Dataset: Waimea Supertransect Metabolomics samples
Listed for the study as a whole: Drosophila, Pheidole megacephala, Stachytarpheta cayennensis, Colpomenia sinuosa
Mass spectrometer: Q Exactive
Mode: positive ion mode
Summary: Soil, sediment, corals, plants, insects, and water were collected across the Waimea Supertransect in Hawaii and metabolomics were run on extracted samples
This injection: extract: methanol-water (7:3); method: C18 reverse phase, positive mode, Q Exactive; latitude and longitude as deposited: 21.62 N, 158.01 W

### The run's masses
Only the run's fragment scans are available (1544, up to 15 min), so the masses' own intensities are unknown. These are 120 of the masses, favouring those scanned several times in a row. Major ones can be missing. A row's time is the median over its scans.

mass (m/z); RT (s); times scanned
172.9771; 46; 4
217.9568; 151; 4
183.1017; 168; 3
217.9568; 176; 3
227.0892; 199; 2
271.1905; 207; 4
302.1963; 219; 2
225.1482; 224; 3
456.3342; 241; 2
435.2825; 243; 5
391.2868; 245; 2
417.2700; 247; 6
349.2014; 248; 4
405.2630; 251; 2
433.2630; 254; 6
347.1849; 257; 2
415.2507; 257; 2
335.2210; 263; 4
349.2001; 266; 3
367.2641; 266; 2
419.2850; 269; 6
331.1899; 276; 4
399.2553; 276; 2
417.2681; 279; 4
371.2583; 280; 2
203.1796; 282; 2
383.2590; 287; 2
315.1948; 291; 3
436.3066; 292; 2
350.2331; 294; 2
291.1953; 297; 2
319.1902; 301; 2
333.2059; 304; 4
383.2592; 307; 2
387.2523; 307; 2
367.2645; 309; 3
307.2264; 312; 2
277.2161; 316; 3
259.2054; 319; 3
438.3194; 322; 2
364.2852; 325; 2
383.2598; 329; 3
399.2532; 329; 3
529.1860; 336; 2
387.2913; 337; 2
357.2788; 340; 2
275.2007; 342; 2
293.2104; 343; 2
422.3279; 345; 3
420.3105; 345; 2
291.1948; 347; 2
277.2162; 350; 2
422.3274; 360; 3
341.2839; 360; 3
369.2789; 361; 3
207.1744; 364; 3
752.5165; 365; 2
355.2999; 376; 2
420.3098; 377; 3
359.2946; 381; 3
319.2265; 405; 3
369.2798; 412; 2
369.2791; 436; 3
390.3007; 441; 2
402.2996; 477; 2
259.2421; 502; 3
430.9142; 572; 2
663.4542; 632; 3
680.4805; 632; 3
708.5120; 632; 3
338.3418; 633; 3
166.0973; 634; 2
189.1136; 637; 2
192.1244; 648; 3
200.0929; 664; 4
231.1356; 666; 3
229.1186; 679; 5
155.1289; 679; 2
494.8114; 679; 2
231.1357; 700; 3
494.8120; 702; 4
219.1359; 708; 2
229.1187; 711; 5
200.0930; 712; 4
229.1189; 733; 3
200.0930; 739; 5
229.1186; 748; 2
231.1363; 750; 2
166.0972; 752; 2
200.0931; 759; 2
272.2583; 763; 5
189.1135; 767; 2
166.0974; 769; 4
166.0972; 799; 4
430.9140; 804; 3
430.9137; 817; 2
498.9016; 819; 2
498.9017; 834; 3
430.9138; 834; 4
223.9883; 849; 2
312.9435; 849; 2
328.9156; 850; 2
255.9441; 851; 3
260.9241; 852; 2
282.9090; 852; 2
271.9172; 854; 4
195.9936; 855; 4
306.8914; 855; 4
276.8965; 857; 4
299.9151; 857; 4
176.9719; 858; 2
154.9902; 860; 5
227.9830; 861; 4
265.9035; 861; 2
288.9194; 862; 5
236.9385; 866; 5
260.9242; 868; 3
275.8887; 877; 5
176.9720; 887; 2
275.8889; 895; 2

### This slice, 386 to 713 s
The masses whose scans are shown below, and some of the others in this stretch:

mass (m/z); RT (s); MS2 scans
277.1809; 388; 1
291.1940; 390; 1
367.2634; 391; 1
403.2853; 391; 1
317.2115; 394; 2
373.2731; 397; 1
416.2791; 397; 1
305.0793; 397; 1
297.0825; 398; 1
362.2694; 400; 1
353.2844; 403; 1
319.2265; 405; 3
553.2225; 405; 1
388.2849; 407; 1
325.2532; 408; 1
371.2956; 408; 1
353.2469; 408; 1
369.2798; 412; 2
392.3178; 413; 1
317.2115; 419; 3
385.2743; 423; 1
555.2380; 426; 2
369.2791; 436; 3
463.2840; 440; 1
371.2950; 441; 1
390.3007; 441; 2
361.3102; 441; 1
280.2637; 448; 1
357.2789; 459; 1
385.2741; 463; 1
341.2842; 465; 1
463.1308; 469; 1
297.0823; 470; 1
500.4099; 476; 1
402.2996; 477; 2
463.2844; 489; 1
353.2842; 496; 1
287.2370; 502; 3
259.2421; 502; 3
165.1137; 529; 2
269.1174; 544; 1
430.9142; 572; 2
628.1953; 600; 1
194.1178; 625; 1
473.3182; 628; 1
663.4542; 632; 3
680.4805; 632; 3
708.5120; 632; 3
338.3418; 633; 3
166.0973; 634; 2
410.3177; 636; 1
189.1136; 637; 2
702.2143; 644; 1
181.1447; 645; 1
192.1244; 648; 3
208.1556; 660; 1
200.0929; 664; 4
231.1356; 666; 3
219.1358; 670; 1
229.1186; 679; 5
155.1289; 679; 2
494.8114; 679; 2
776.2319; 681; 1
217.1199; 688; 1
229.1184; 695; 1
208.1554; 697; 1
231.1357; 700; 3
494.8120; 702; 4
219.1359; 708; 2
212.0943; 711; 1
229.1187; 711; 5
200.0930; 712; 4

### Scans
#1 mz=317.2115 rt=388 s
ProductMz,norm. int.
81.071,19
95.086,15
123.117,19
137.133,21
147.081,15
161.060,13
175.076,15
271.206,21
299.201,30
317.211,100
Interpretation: Ion formula C20H29O3+; adduct and structure open. Estimated probability 1.00.
Peak assignments: 81.071 = C6H9+ | 95.086 = C7H11+ | 123.117 = C9H15+ | 137.133 = C10H17+ | 147.081 = C10H11O+ | 161.060 = C10H9O2+ | 175.076 = C11H11O2+ | 271.206 = C19H27O+ loss of CH2O2 | 299.201 = C20H27O2+ loss of H2O | 317.211 = precursor

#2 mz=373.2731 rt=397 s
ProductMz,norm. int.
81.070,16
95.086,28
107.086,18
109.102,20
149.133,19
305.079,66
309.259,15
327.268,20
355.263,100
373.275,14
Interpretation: Ion formula C24H37O3+; adduct and structure open. Estimated probability 0.99.
Peak assignments: 81.070 = C6H9+ | 95.086 = C7H11+ | 107.086 = C8H11+ | 109.102 = C8H13+ | 149.133 = C11H17+ | 309.259 = C23H33+ loss of CH2O2 + H2O | 327.268 = C23H35O+ loss of CH2O2 | 355.263 = C24H35O2+ loss of H2O | 373.275 = precursor

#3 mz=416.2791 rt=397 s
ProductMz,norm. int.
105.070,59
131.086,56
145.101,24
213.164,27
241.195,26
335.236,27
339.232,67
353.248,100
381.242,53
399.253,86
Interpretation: Ion formula C25H38NO4+; adduct and structure open. Estimated probability 0.98.
Peak assignments: 105.070 = C8H9+ | 131.086 = C10H11+ | 145.101 = C11H13+ | 213.164 = C16H21+ | 241.195 = C18H25+ | 335.236 = C24H31O+ | 339.232 = C23H31O2+ loss of C2H7NO2 | 353.248 = C24H33O2+ loss of CH5NO2 | 381.242 = C25H33O3+ loss of H2O + NH3 | 399.253 = C25H35O4+ loss of NH3

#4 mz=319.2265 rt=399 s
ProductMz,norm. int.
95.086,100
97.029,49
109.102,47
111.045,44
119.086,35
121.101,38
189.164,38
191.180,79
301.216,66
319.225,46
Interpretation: Ion formula C20H31O3+; adduct and structure open. Estimated probability 0.97.
Peak assignments: 95.086 = C7H11+ | 97.029 = C5H5O2+ | 109.102 = C8H13+ | 111.045 = C6H7O2+ | 119.086 = C9H11+ | 189.164 = C14H21+ | 191.180 = C14H23+ | 301.216 = C20H29O2+ loss of H2O | 319.225 = precursor

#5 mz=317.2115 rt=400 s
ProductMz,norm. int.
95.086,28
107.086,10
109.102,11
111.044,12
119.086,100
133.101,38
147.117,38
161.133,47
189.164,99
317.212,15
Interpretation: Ion formula C20H29O3+; adduct and structure open. Estimated probability 1.00.
Peak assignments: 95.086 = C7H11+ | 107.086 = C8H11+ | 109.102 = C8H13+ | 111.044 = C6H7O2+ | 119.086 = C9H11+ | 133.101 = C10H13+ | 147.117 = C11H15+ | 161.133 = C12H17+ | 189.164 = C14H21+ | 317.212 = precursor

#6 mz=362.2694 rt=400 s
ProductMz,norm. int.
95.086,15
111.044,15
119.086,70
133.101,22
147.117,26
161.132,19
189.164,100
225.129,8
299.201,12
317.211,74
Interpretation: Best ion formula, uncertain: C22H36NO3+. Estimated probability 0.70.
Peak assignments: 95.086 = C7H11+ | 111.044 = C6H7O2+ | 119.086 = C9H11+ | 133.101 = C10H13+ | 147.117 = C11H15+ | 161.132 = C12H17+ | 189.164 = C14H21+ | 299.201 = C20H27O2+ | 317.211 = C20H29O3+ loss of C2H7N

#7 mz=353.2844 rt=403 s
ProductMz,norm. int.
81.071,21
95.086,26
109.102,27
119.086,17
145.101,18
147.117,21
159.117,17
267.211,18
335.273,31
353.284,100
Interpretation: Ion formula C25H37O+; adduct and structure open. Estimated probability 1.00.
Peak assignments: 81.071 = C6H9+ | 95.086 = C7H11+ | 109.102 = C8H13+ | 119.086 = C9H11+ | 145.101 = C11H13+ | 147.117 = C11H15+ | 159.117 = C12H15+ | 267.211 = C20H27+ loss of C5H10O | 335.273 = C25H35+ loss of H2O | 353.284 = precursor

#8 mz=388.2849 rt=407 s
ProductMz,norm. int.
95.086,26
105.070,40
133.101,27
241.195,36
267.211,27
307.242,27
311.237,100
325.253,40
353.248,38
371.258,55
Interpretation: Ion formula C24H38NO3+; adduct and structure open. Estimated probability 1.00.
Peak assignments: 95.086 = C7H11+ | 105.070 = C8H9+ | 133.101 = C10H13+ | 241.195 = C18H25+ | 267.211 = C20H27+ | 307.242 = C23H31+ | 311.237 = C22H31O+ loss of C2H7NO2 | 325.253 = C23H33O+ loss of CH5NO2 | 353.248 = C24H33O2+ loss of H2O + NH3 | 371.258 = C24H35O3+ loss of NH3

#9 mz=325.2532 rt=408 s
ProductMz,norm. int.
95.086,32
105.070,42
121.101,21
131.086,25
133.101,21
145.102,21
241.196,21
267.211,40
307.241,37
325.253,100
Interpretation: Ion formula C23H33O+; adduct and structure open. Estimated probability 0.98.
Peak assignments: 95.086 = C7H11+ | 105.070 = C8H9+ | 131.086 = C10H11+ | 133.101 = C10H13+ | 145.102 = C11H13+ | 241.196 = C18H25+ loss of C5H8O | 267.211 = C20H27+ loss of C3H6O | 325.253 = precursor

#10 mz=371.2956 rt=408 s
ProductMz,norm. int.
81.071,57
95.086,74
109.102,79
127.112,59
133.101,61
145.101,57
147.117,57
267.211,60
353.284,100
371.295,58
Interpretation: Ion formula C25H39O2+; adduct and structure open. Estimated probability 1.00.
Peak assignments: 81.071 = C6H9+ | 95.086 = C7H11+ | 109.102 = C8H13+ | 127.112 = C8H15O+ | 133.101 = C10H13+ | 145.101 = C11H13+ | 147.117 = C11H15+ | 267.211 = C20H27+ | 353.284 = C25H37O+ loss of H2O | 371.295 = precursor

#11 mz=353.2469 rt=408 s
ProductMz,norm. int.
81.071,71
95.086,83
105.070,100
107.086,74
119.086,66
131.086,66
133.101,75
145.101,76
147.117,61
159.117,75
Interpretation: Level 4: C24H33O2+.
Peak assignments: 81.071 = C6H9+ | 95.086 = C7H11+ | 105.070 = C8H9+ | 107.086 = C8H11+ | 119.086 = C9H11+ | 131.086 = C10H11+ | 133.101 = C10H13+ | 145.101 = C11H13+ | 147.117 = C11H15+ | 159.117 = C12H15+

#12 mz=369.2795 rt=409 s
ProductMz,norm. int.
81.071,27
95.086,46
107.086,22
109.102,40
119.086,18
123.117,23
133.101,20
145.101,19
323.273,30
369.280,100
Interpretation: Ion formula C25H37O2+; adduct and structure open. Estimated probability 1.00.
Peak assignments: 81.071 = C6H9+ | 95.086 = C7H11+ | 107.086 = C8H11+ | 109.102 = C8H13+ | 119.086 = C9H11+ | 123.117 = C9H15+ | 133.101 = C10H13+ | 145.101 = C11H13+ | 323.273 = C24H35+ loss of CH2O2 | 369.280 = precursor

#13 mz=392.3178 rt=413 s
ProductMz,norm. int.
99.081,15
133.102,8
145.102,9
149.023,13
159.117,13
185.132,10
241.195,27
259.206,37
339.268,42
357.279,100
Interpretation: Tentative formulas, best first: C24H42NO3+, score 0.59. The first would be C24H41NO3 as [M+H]+. Assuming C24H42NO3+: peaks explained: 357.279 C24H37O2+, 339.268 C24H35O+, 259.206 C18H27O+, 185.132 C14H17+, 159.117 C12H15+, 149.023 C8H5O3+, 145.102 C11H13+, 133.102 C10H13+, 99.081 C6H11O+. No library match.

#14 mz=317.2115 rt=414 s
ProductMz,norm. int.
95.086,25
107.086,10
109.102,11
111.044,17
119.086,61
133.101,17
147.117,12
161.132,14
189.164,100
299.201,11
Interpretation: Ion formula C20H29O3+; adduct and structure open. Estimated probability 1.00.
Peak assignments: 95.086 = C7H11+ | 107.086 = C8H11+ | 109.102 = C8H13+ | 111.044 = C6H7O2+ | 119.086 = C9H11+ | 133.101 = C10H13+ | 147.117 = C11H15+ | 161.132 = C12H17+ | 189.164 = C14H21+ | 299.201 = C20H27O2+ loss of H2O

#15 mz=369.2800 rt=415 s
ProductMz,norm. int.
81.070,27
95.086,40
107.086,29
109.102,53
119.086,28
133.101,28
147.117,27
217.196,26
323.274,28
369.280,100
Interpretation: Ion formula C25H37O2+; adduct and structure open. Estimated probability 1.00.
Peak assignments: 81.070 = C6H9+ | 95.086 = C7H11+ | 107.086 = C8H11+ | 109.102 = C8H13+ | 119.086 = C9H11+ | 133.101 = C10H13+ | 147.117 = C11H15+ | 217.196 = C16H25+ | 323.274 = C24H35+ loss of CH2O2 | 369.280 = precursor

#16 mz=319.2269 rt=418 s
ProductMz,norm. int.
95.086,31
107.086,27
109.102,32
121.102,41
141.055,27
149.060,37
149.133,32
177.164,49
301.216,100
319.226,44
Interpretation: Ion formula C20H31O3+; adduct and structure open. Estimated probability 1.00.
Peak assignments: 95.086 = C7H11+ | 107.086 = C8H11+ | 109.102 = C8H13+ | 141.055 = C7H9O3+ | 149.060 = C9H9O2+ | 149.133 = C11H17+ | 177.164 = C13H21+ | 301.216 = C20H29O2+ loss of H2O | 319.226 = precursor

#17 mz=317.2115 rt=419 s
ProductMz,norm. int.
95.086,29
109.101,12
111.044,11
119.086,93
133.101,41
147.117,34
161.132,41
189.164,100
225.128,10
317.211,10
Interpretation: Ion formula C20H29O3+; adduct and structure open. Estimated probability 1.00.
Peak assignments: 95.086 = C7H11+ | 109.101 = C8H13+ | 111.044 = C6H7O2+ | 119.086 = C9H11+ | 133.101 = C10H13+ | 147.117 = C11H15+ | 161.132 = C12H17+ | 189.164 = C14H21+ | 317.211 = precursor

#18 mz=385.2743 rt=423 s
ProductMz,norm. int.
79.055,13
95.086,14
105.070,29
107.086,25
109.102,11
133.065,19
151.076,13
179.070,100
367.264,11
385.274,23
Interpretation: Ion formula C25H37O3+; adduct and structure open. Estimated probability 1.00.
Peak assignments: 79.055 = C6H7+ | 95.086 = C7H11+ | 105.070 = C8H9+ | 107.086 = C8H11+ | 109.102 = C8H13+ | 133.065 = C9H9O+ | 151.076 = C9H11O2+ | 179.070 = C10H11O3+ | 367.264 = C25H35O2+ loss of H2O | 385.274 = precursor

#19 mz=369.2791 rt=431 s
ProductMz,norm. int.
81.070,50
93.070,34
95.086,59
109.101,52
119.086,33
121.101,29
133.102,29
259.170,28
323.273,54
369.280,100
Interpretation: Ion formula C25H37O2+; adduct and structure open. Estimated probability 1.00.
Peak assignments: 81.070 = C6H9+ | 93.070 = C7H9+ | 95.086 = C7H11+ | 109.101 = C8H13+ | 119.086 = C9H11+ | 133.102 = C10H13+ | 259.170 = C17H23O2+ | 323.273 = C24H35+ loss of CH2O2 | 369.280 = precursor

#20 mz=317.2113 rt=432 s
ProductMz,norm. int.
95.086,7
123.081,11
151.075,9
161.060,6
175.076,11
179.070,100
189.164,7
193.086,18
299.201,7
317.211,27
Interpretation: Ion formula C20H29O3+; adduct and structure open. Estimated probability 1.00.
Peak assignments: 95.086 = C7H11+ | 123.081 = C8H11O+ | 151.075 = C9H11O2+ | 161.060 = C10H9O2+ | 175.076 = C11H11O2+ | 179.070 = C10H11O3+ | 189.164 = C14H21+ | 193.086 = C11H13O3+ | 299.201 = C20H27O2+ loss of H2O | 317.211 = precursor

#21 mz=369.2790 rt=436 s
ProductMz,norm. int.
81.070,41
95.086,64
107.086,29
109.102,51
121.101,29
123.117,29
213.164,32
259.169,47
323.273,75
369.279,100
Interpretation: Ion formula C25H37O2+; adduct and structure open. Estimated probability 1.00.
Peak assignments: 81.070 = C6H9+ | 95.086 = C7H11+ | 107.086 = C8H11+ | 109.102 = C8H13+ | 123.117 = C9H15+ | 213.164 = C16H21+ | 259.169 = C17H23O2+ | 323.273 = C24H35+ loss of CH2O2 | 369.279 = precursor

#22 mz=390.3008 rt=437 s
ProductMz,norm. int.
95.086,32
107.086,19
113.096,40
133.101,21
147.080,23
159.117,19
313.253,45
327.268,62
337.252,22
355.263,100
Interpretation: Ion formula C24H40NO3+; adduct and structure open. Estimated probability 0.99.
Peak assignments: 95.086 = C7H11+ | 107.086 = C8H11+ | 113.096 = C7H13O+ | 133.101 = C10H13+ | 147.080 = C10H11O+ | 159.117 = C12H15+ | 313.253 = C22H33O+ loss of C2H7NO2 | 327.268 = C23H35O+ loss of CH5NO2 | 355.263 = C24H35O2+ loss of H2O + NH3

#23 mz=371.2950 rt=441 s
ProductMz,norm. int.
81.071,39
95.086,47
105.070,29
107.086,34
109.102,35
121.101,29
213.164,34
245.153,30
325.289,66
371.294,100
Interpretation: Ion formula C25H39O2+; adduct and structure open. Estimated probability 0.99.
Peak assignments: 81.071 = C6H9+ | 95.086 = C7H11+ | 105.070 = C8H9+ | 107.086 = C8H11+ | 109.102 = C8H13+ | 213.164 = C16H21+ | 245.153 = C16H21O2+ | 325.289 = C24H37+ loss of CH2O2 | 371.294 = precursor

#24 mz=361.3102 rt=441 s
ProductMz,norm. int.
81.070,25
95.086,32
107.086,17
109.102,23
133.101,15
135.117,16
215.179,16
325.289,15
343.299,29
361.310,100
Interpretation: Tentatively the lipid FA 24:3;O (C24H42O3, [M+H-H2O]+). Estimated probability 0.55.
Peak assignments: 81.070 = C6H9+ | 95.086 = C7H11+ | 107.086 = C8H11+ | 109.102 = C8H13+ | 133.101 = C10H13+ | 135.117 = C10H15+ | 215.179 = C16H23+ | 325.289 = C24H37+ loss of 2 H2O | 343.299 = C24H39O+ loss of H2O | 361.310 = precursor

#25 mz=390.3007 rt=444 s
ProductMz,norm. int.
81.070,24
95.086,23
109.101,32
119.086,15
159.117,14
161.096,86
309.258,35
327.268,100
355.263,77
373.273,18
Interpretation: Ion formula C24H40NO3+; adduct and structure open. Estimated probability 0.98.
Peak assignments: 81.070 = C6H9+ | 95.086 = C7H11+ | 109.101 = C8H13+ | 119.086 = C9H11+ | 159.117 = C12H15+ | 161.096 = C11H13O+ | 309.258 = C23H33+ | 327.268 = C23H35O+ loss of CH5NO2 | 355.263 = C24H35O2+ loss of H2O + NH3 | 373.273 = C24H37O3+ loss of NH3

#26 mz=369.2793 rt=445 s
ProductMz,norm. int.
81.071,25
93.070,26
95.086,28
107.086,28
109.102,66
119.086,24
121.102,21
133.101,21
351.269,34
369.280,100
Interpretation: Ion formula C25H37O2+; adduct and structure open. Estimated probability 1.00.
Peak assignments: 81.071 = C6H9+ | 93.070 = C7H9+ | 95.086 = C7H11+ | 107.086 = C8H11+ | 109.102 = C8H13+ | 119.086 = C9H11+ | 133.101 = C10H13+ | 351.269 = C25H35O+ loss of H2O | 369.280 = precursor

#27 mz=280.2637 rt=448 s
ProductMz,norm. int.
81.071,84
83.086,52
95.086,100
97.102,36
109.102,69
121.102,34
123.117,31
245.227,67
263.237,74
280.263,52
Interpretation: Ion formula C18H34NO+; adduct and structure open. Estimated probability 0.99.
Peak assignments: 81.071 = C6H9+ | 83.086 = C6H11+ | 95.086 = C7H11+ | 97.102 = C7H13+ | 109.102 = C8H13+ | 123.117 = C9H15+ | 245.227 = C18H29+ loss of H2O + NH3 | 263.237 = C18H31O+ loss of NH3 | 280.263 = precursor

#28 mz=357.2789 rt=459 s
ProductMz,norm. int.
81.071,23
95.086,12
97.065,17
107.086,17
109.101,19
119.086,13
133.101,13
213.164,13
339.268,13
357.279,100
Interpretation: Ion formula C24H37O2+; adduct and structure open. Estimated probability 0.99.
Possible structures (probability): 0.18 CC(CCC=O)C1CCC2C3CCC4=CC(=O)CCC4(C)C3CCC12C as [M+H]+ | 0.05 C=C1CCC(O)CC1=CC=C1CCCC2(C)C1CCC2C(C)CCC=O as [M+H]+ | 0.05 CC(C=CC=O)C1CCC2C3CCC4CCCCC4(C=O)C3CCC12C as [M+H]+ | 0.04 CC1CCC2(OC1)OC1C3CCC4CC(=O)CCC4(C)C3CCC1(C)C2C as [M+H-H2O]+ | 0.68 not listed
Peak assignments: 81.071 = C6H9+ | 95.086 = C7H11+ | 97.065 = C6H9O+ | 107.086 = C8H11+ | 109.101 = C8H13+ | 119.086 = C9H11+ | 133.101 = C10H13+ | 213.164 = C16H21+ | 339.268 = C24H35O+ loss of H2O | 357.279 = precursor

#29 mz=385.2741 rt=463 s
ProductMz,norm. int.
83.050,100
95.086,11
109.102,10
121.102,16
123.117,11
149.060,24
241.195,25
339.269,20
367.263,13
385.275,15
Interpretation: Ion formula C25H37O3+; adduct and structure open. Estimated probability 1.00.
Peak assignments: 83.050 = C5H7O+ | 95.086 = C7H11+ | 109.102 = C8H13+ | 123.117 = C9H15+ | 149.060 = C9H9O2+ | 241.195 = C18H25+ | 339.269 = C24H35O+ loss of CH2O2 | 367.263 = C25H35O2+ loss of H2O | 385.275 = precursor

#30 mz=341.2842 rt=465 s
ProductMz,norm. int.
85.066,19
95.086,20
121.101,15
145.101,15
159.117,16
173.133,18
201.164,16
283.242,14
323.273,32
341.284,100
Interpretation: Ion formula C24H37O+; adduct and structure open. Estimated probability 1.00.
Peak assignments: 85.066 = C5H9O+ | 95.086 = C7H11+ | 145.101 = C11H13+ | 159.117 = C12H15+ | 173.133 = C13H17+ | 201.164 = C15H21+ | 283.242 = C21H31+ loss of C3H6O | 323.273 = C24H35+ loss of H2O | 341.284 = precursor

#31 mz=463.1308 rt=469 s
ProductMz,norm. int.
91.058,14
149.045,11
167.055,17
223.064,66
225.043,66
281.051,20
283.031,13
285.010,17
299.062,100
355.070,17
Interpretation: [M+H-2H2O]+ of C23H25F3N2O5S; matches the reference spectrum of c12c(cccc1S(=O)(=O)N1C(C)CN(c3ccc(OC(F)(F)F)cc3)CC1C)CC(C(=O)O)C2. No standard was run, so an isomer is possible.
Peak assignments: 91.058 = C4H11S+ | 281.051 = C16H11NO2S+• | 299.062 = C16H13NO3S+• | 355.070 = C19H10F3N2O2+

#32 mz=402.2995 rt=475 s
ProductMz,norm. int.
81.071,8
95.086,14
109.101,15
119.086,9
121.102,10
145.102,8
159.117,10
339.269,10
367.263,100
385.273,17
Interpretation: Ion formula C25H40NO3+; adduct and structure open. Estimated probability 0.99.
Peak assignments: 81.071 = C6H9+ | 95.086 = C7H11+ | 109.101 = C8H13+ | 119.086 = C9H11+ | 145.102 = C11H13+ | 159.117 = C12H15+ | 339.269 = C24H35O+ loss of CH5NO2 | 367.263 = C25H35O2+ loss of H2O + NH3 | 385.273 = C25H37O3+ loss of NH3

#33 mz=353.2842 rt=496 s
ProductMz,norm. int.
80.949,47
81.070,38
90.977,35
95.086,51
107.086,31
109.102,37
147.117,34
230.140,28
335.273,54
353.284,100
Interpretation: Best ion formula, uncertain: C25H37O+. Estimated probability 0.80.
Peak assignments: 81.070 = C6H9+ | 95.086 = C7H11+ | 107.086 = C8H11+ | 109.102 = C8H13+ | 147.117 = C11H15+ | 335.273 = C25H35+ loss of H2O | 353.284 = precursor

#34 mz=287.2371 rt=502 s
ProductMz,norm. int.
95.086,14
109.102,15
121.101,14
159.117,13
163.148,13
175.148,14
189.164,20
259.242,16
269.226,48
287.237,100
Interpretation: Ion formula C20H31O+; adduct and structure open. Estimated probability 1.00.
Peak assignments: 95.086 = C7H11+ | 109.102 = C8H13+ | 159.117 = C12H15+ | 163.148 = C12H19+ | 175.148 = C13H19+ | 189.164 = C14H21+ loss of C6H10O | 259.242 = C19H31+ loss of CO | 269.226 = C20H29+ loss of H2O | 287.237 = precursor

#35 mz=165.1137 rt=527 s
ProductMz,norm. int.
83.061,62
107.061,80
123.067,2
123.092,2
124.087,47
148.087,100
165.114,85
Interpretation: Ion formula C8H13N4+; adduct and structure open. Estimated probability 1.00.
Peak assignments: 83.061 = C4H7N2+ loss of C4H6N2 | 107.061 = C6H7N2+ loss of C2H6N2 | 124.087 = C6H10N3+ loss of C2H3N | 148.087 = C8H10N3+ loss of NH3 | 165.114 = precursor

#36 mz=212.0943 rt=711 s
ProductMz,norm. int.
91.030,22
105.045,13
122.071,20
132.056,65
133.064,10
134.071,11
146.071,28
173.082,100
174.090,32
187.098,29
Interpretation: Fragments with one fitting formula: 134.071 C7H8N3+, 132.056 C7H6N3+, 122.071 C6H8N3+, 105.045 C6H5N2+, 91.030 C5H3N2+. No confident formula. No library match.

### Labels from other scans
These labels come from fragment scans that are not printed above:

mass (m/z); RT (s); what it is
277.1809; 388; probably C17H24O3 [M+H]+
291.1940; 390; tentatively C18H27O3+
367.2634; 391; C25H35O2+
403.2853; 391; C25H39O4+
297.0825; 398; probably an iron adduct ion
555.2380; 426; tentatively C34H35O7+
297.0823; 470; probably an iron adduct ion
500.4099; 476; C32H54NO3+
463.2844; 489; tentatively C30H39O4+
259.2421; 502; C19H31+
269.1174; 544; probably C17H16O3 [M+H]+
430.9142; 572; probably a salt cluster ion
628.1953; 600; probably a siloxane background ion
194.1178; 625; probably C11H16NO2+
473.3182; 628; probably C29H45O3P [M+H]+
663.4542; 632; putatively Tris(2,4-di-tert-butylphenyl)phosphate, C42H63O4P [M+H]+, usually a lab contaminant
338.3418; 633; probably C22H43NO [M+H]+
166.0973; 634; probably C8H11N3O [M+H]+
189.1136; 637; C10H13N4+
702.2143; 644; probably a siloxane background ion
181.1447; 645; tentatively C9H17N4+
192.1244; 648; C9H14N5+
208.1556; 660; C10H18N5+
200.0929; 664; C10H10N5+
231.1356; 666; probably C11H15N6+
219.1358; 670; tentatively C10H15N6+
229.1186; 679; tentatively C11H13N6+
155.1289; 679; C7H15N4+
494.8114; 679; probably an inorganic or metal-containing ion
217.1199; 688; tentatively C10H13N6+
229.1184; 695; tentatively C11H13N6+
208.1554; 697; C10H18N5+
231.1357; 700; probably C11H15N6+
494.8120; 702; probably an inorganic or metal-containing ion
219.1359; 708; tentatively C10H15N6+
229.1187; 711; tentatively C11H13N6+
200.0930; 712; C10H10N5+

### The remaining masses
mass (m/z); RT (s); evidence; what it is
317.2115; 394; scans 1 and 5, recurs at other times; C20H29O3+ (perhaps background, or a peak's tail)
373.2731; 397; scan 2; C24H37O3+
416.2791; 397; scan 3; C25H38NO4+
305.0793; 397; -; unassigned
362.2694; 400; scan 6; tentatively C22H36NO3+
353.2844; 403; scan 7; C25H37O+
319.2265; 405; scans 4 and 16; C20H31O3+
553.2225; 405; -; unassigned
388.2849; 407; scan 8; C24H38NO3+
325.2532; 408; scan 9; C23H33O+
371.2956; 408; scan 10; C25H39O2+
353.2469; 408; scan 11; C24H33O2+
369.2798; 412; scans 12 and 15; C25H37O2+
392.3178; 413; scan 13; unassigned
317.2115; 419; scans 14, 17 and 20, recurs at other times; C20H29O3+ (perhaps background, or a peak's tail)
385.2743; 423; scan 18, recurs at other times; C25H37O3+ (perhaps background, or a peak's tail)
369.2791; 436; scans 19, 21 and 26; C25H37O2+
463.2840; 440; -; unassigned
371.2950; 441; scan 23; C25H39O2+
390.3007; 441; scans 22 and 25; C24H40NO3+
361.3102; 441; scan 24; tentatively FA 24:3;O, C24H42O3 [M+H-H2O]+
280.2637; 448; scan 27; C18H34NO+
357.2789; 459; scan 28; C24H37O2+
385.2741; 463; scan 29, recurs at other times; C25H37O3+ (perhaps background, or a peak's tail)
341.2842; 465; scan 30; C24H37O+
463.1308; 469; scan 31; putatively CC1CN(c2ccc(OC(F)(F)F)cc2)CC(C)N1S(=O)(=O)c1cccc2c1CC(C(=O)O)C2, C23H25F3N2O5S [M+H-2H2O]+
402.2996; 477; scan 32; C25H40NO3+
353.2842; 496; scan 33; tentatively C25H37O+
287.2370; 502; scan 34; C20H31O+
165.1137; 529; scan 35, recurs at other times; C8H13N4+ (perhaps background, or a peak's tail)
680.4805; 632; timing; probably [M+NH4]+ of the molecule that gives 663.4542 (putatively Tris(2,4-di-tert-butylphenyl)phosphate), usually a lab contaminant
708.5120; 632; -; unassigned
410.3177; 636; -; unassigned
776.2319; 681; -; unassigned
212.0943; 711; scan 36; unassigned

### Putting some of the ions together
- At 632 s, 2 masses probably come from one molecule, putatively Tris(2,4-di-tert-butylphenyl)phosphate (C42H63O4P), usually a lab contaminant: 663.4542 [M+H]+ and 680.4805 [M+NH4]+.